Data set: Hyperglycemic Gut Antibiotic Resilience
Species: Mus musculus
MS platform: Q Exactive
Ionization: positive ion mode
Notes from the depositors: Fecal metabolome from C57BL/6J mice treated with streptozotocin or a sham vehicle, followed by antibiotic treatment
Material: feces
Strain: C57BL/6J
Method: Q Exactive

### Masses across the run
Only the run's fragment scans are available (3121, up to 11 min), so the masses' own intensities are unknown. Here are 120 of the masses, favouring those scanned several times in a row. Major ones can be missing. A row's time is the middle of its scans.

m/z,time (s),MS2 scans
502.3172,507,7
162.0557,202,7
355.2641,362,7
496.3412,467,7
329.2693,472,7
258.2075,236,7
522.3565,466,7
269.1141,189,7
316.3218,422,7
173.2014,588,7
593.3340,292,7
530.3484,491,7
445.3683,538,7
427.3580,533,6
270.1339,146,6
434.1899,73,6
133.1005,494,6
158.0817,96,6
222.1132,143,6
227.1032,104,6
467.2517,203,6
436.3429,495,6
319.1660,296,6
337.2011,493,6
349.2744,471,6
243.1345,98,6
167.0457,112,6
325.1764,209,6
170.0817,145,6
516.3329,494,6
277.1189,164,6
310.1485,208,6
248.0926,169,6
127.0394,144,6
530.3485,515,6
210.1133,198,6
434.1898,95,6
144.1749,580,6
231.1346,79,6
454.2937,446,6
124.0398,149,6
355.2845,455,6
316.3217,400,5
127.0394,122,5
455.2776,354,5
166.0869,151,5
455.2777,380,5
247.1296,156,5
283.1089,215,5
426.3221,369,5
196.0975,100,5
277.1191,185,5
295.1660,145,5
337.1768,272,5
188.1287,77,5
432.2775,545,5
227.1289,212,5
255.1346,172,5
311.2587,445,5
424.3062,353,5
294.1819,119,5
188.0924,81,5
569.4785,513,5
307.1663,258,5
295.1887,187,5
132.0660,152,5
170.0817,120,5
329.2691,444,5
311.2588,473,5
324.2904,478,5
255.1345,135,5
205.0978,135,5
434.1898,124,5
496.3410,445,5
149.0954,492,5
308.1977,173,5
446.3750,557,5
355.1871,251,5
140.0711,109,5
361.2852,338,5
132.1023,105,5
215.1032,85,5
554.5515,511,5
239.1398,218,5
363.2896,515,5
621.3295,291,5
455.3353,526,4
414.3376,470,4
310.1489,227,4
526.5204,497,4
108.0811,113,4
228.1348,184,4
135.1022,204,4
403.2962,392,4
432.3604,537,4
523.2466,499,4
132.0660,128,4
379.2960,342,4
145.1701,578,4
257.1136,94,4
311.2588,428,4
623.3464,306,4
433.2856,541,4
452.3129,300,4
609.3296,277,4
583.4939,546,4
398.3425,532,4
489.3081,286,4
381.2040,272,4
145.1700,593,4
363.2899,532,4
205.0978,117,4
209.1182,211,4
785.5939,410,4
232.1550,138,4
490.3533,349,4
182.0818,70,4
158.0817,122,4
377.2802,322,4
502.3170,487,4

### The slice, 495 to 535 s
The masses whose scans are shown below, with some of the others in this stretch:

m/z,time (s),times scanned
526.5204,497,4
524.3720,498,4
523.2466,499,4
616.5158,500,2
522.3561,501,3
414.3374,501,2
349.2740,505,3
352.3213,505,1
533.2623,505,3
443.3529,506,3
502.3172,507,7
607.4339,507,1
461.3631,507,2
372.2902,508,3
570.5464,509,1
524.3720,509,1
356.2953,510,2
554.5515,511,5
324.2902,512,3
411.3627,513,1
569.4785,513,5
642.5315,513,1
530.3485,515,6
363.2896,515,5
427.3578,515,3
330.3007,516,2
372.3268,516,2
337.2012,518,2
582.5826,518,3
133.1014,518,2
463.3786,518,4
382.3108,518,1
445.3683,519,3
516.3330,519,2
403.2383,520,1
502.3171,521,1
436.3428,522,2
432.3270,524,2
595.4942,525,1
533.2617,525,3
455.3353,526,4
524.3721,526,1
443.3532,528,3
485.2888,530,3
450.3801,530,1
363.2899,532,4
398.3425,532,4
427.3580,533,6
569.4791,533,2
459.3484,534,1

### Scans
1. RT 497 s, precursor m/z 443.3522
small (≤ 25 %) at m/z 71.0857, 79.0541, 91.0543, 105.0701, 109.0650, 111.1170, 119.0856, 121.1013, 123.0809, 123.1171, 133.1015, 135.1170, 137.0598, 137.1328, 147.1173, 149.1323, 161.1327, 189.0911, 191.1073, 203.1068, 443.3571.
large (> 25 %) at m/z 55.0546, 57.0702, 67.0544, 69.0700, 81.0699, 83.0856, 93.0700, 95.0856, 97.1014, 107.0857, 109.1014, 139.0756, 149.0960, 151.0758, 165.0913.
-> Peaks explained: 165.0913 C10H13O2+, 95.0856 C7H11+, 81.0699 C6H9+, 69.0700 C5H9+. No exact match. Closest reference: ergocalciferol, C=C1CCC(O)CC1=CC=C1CCCC2(C)C1CCC2C(C)C=CC(C)C(C)C ([M+H]+ 397.3465), shifted by +46.0055 (+CH2O2). Formula C29H46O3, [M+H]+. The formula is firmer than the structure.

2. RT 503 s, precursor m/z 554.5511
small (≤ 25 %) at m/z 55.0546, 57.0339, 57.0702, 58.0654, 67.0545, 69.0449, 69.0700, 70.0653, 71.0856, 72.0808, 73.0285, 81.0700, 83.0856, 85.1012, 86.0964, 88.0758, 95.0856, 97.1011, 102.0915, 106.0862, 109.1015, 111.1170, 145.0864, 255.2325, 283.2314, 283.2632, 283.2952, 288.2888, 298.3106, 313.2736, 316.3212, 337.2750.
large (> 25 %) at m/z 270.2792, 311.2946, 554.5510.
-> The ion is C35H72NO3+.

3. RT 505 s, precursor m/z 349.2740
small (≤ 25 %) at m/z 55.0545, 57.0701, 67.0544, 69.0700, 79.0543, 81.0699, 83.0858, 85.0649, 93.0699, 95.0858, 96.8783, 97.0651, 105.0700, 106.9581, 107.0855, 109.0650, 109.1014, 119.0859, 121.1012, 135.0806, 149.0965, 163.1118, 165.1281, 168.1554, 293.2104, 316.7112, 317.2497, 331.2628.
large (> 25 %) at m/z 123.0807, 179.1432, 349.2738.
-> Mass differences fit C4H8 to 293.2104. [M+H]+ of C22H36O3; a weak lead is 12,15-Epoxy-13,14-dimethyleicosa-10,12,14-trienoic acid, CCCCCc1oc(C=CCCCCCCCCC(=O)O)c(C)c1C or something close to it. Class: Fatty Acyls.

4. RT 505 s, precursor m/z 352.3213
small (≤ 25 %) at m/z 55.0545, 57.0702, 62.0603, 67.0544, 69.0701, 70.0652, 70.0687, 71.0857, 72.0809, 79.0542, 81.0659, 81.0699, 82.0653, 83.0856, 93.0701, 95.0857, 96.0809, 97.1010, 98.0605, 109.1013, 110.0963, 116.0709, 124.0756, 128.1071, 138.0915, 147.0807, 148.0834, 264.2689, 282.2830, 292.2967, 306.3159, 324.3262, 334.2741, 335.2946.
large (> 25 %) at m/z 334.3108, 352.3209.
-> N-acylethanolamine; NAE 20:2; C22H41NO2; [M+H]+.

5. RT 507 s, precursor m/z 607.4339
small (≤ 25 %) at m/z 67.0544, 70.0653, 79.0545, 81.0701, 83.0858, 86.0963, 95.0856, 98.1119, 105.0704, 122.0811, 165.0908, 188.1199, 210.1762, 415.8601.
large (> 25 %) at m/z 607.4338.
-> Fragments with one fitting formula: 95.0856 C7H11+, 86.0963 C5H12N+, 81.0701 C6H9+, 79.0545 C6H7+, 70.0653 C4H8N+. Ranked ion formulas (unconfirmed): C34H59N2O7+, score 0.30. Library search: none.

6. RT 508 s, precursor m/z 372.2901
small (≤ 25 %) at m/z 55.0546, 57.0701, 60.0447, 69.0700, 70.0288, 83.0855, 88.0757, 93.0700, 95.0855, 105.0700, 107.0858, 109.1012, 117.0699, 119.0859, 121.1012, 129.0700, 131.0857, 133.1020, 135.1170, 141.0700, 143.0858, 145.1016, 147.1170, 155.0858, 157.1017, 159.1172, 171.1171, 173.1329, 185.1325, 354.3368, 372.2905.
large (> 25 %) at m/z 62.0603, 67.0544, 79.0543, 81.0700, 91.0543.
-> Lipid: NAE 22:6 (C24H37NO2, [M+H]+).

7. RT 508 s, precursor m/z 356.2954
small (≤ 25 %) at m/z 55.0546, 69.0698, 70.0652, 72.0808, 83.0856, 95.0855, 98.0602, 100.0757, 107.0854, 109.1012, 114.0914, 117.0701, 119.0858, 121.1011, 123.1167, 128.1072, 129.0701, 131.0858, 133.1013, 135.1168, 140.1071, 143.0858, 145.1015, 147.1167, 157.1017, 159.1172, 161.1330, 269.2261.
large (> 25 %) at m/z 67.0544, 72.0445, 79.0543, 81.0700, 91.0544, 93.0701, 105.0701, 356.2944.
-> A weak lead: FA 22:6 amide of dimethylamine, C24H37NO, [M+H]+.

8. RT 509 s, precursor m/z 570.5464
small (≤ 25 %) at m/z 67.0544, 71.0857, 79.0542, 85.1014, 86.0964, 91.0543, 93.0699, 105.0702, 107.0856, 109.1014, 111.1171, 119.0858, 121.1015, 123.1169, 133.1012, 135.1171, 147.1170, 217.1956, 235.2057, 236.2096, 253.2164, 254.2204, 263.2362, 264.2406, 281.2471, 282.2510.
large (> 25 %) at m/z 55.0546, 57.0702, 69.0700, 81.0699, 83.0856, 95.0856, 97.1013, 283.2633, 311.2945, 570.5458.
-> Best ion formula, uncertain: C35H72NO4+.

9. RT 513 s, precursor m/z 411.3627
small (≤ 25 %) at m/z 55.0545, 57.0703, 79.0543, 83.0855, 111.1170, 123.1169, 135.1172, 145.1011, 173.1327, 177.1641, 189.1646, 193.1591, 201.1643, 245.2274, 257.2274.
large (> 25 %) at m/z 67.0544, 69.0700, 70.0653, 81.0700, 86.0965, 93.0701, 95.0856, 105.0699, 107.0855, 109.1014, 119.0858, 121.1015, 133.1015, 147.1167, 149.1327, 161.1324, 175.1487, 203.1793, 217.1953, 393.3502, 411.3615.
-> Fragments with one fitting formula: 121.1015 C9H13+, 109.1014 C8H13+, 95.0856 C7H11+, 81.0700 C6H9+, 70.0653 C4H8N+. Formula: undetermined. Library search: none.

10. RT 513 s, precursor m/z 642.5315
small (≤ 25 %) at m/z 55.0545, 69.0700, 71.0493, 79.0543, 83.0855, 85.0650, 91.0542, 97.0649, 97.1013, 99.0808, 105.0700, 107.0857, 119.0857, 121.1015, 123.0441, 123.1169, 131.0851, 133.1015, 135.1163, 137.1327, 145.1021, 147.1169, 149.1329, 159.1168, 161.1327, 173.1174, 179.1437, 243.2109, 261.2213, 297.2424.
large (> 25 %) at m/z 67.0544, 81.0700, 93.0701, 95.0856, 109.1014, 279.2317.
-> Peaks explained: 95.0856 C7H11+, 81.0700 C6H9+. Best ion formula, uncertain: C37H72NO7+.

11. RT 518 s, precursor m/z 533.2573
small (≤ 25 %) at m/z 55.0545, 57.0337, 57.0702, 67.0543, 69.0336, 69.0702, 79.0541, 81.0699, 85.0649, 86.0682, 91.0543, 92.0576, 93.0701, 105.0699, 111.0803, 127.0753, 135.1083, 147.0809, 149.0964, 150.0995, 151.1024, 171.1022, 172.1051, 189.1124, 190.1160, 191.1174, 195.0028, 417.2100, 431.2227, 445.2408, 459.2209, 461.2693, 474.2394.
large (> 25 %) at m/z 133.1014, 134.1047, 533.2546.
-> Fragments with one fitting formula: 149.0964 C10H13O+, 133.1014 C10H13+, 91.0543 C7H7+, 85.0649 C5H9O+, 57.0702 C4H9+. Formula: undetermined. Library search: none.

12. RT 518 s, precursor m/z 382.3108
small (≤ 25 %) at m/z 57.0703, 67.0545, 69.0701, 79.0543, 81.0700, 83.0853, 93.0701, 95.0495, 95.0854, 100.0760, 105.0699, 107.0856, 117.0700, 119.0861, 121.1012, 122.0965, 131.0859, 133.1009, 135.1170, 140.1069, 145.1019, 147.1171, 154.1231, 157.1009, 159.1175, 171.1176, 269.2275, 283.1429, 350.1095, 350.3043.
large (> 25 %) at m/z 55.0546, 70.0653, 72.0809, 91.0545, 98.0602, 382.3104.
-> Fragment formulas: 98.0602 C5H8NO+, 72.0809 C4H10N+, 70.0653 C4H8N+. A weak lead: FA 22:6 amide of pyrrolidine, C26H39NO, [M+H]+.

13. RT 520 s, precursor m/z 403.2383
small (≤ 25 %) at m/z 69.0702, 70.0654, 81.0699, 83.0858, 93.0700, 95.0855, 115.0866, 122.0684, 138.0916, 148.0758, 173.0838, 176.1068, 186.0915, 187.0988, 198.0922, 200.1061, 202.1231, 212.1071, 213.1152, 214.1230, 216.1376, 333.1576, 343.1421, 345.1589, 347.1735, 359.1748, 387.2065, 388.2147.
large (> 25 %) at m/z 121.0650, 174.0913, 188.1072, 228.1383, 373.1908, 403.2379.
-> Ranked ion formulas (unconfirmed): C26H31N2O2+, score 0.75. The first would be C26H30N2O2 as [M+H]+. If C26H31N2O2+: fragments: 373.1908 C24H25N2O2+, 228.1383 C15H18NO+, 202.1231 C13H16NO+, 188.1072 C12H14NO+, 174.0913 C11H12NO+, 121.0650 C8H9O+. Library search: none.

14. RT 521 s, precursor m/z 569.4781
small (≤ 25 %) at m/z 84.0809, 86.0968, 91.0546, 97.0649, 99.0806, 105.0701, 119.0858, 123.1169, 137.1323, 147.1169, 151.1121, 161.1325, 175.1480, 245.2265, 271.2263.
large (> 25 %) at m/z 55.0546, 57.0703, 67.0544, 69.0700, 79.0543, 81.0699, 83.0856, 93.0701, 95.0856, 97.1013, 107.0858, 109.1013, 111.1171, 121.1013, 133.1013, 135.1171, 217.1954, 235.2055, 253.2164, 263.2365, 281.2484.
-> Fragments with one fitting formula: 97.1013 C7H13+, 95.0856 C7H11+, 83.0856 C6H11+, 81.0699 C6H9+, 69.0700 C5H9+. Formula: undetermined. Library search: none.

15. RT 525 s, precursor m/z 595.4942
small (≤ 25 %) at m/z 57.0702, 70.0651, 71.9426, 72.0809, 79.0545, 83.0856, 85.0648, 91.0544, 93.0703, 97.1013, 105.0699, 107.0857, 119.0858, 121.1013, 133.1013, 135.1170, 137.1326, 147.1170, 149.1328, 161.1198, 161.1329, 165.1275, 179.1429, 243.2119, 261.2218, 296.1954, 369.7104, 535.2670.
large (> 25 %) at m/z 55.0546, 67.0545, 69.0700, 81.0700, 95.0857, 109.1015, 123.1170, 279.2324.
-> Fragments with one fitting formula: 95.0857 C7H11+, 81.0700 C6H9+, 69.0700 C5H9+, 67.0545 C5H7+, 55.0546 C4H7+. Formula: undetermined. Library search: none.

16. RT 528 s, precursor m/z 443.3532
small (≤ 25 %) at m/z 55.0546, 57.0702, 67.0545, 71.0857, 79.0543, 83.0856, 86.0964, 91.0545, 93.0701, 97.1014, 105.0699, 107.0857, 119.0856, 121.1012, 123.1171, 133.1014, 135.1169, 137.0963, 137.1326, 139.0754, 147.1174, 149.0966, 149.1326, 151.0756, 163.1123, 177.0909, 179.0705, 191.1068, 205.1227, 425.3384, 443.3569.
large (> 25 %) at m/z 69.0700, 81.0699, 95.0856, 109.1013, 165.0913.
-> Fragments with one fitting formula: 109.1013 C8H13+, 95.0856 C7H11+, 83.0856 C6H11+, 81.0699 C6H9+, 69.0700 C5H9+. Formula: undetermined. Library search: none.

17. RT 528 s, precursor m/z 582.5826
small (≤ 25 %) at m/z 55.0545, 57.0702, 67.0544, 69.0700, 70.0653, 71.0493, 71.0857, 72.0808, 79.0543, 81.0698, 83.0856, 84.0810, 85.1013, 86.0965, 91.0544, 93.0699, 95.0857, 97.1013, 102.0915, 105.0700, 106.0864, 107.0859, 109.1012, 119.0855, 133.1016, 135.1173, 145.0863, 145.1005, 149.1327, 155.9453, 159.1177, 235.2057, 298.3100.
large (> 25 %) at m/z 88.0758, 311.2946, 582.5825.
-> Best ion formula, uncertain: C37H76NO3+.

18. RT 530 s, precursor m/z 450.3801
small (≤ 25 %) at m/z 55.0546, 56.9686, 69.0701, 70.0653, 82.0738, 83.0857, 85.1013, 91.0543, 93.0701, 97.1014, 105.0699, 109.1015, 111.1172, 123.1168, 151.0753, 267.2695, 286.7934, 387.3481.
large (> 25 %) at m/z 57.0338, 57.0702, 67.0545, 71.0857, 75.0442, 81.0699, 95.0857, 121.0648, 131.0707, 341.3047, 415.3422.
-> Mass differences fit H2O + NH3 to 415.3422. [M+NH4]+ of C24H48O6; a weak lead is 3-(2,3-Dihydroxypropoxy)-2-hydroxypropyl stearate, CCCCCCCCCCCCCCCCCC(=O)OCC(O)COCC(O)CO or something close to it. Class: Glycerolipids.

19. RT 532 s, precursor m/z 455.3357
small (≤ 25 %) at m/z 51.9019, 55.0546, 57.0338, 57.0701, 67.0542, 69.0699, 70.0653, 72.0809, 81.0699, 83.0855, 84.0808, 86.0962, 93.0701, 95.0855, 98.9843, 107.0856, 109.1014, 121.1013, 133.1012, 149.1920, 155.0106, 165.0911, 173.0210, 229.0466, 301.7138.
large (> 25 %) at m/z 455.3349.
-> Appears at about the same time as scan 18, and the two masses fit one molecule, C24H48O6, as [M+NH4]+ there and [M+Na]+ here. Going by this scan only: Fragments with one fitting formula: 86.0962 C5H12N+, 81.0699 C6H9+, 72.0809 C4H10N+, 70.0653 C4H8N+, 57.0338 C3H5O+. Formula: undetermined. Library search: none.

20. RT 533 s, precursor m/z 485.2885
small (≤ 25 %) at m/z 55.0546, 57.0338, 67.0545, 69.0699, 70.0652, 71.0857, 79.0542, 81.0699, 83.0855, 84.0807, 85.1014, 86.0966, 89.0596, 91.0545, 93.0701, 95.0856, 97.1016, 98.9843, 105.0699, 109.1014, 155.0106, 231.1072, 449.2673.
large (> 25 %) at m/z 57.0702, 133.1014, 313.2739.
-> A weak lead: LPG 16:0, C22H45O9P, [M+H]+.

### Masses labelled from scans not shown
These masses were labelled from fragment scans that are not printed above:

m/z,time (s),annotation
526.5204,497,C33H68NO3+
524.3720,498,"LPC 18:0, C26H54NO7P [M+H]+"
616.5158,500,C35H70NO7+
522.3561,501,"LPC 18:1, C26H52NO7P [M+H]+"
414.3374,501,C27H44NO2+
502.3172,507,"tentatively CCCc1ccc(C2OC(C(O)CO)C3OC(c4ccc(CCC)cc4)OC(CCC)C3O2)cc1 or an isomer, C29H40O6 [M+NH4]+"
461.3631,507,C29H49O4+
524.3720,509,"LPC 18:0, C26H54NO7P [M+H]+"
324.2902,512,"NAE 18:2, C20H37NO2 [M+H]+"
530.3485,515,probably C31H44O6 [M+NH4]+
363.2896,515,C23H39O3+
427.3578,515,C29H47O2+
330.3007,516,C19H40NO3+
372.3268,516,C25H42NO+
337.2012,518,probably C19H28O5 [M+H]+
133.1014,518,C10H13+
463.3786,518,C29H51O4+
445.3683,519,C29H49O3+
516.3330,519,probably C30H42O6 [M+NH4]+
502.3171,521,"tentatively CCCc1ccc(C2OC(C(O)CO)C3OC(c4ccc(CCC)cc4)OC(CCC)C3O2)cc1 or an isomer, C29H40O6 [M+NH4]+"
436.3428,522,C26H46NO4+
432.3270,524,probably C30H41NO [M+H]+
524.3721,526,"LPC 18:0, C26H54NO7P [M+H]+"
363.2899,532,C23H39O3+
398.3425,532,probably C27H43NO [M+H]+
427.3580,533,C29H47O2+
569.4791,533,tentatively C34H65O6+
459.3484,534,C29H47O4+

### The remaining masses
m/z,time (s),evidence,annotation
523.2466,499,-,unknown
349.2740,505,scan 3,"tentatively 12,15-Epoxy-13,14-dimethyleicosa-10,12,14-trienoic acid or an isomer, C22H36O3 [M+H]+"
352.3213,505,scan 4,"NAE 20:2, C22H41NO2 [M+H]+"
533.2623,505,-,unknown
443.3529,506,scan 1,probably C29H46O3 [M+H]+
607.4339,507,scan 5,unknown
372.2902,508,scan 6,"NAE 22:6, C24H37NO2 [M+H]+"
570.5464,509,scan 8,tentatively C35H72NO4+
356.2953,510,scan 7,"tentatively FA 22:6 amide of dimethylamine, C24H37NO [M+H]+"
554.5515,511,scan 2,C35H72NO3+
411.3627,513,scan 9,unknown
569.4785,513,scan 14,unknown
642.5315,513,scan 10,tentatively C37H72NO7+
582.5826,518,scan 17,tentatively C37H76NO3+
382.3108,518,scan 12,"tentatively FA 22:6 amide of pyrrolidine, C26H39NO [M+H]+"
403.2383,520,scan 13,unknown
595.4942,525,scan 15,unknown
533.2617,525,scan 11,unknown
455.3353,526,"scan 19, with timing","probably [M+Na]+ of the molecule that gives 450.3801 (C24H48O6), usually a lab contaminant"
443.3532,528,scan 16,unknown
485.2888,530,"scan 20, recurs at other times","tentatively LPG 16:0, C22H45O9P [M+H]+ (perhaps background, or a peak's tail)"
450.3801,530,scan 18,"tentatively 3-(2,3-Dihydroxypropoxy)-2-hydroxypropyl stearate or an isomer, C24H48O6 [M+NH4]+, usually a lab contaminant"

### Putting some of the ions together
- At 530 s, 2 masses probably come from one molecule, tentatively 3-(2,3-Dihydroxypropoxy)-2-hydroxypropyl stearate or an isomer (C24H48O6), usually a lab contaminant: 450.3801 [M+NH4]+ and 455.3353 [M+Na]+.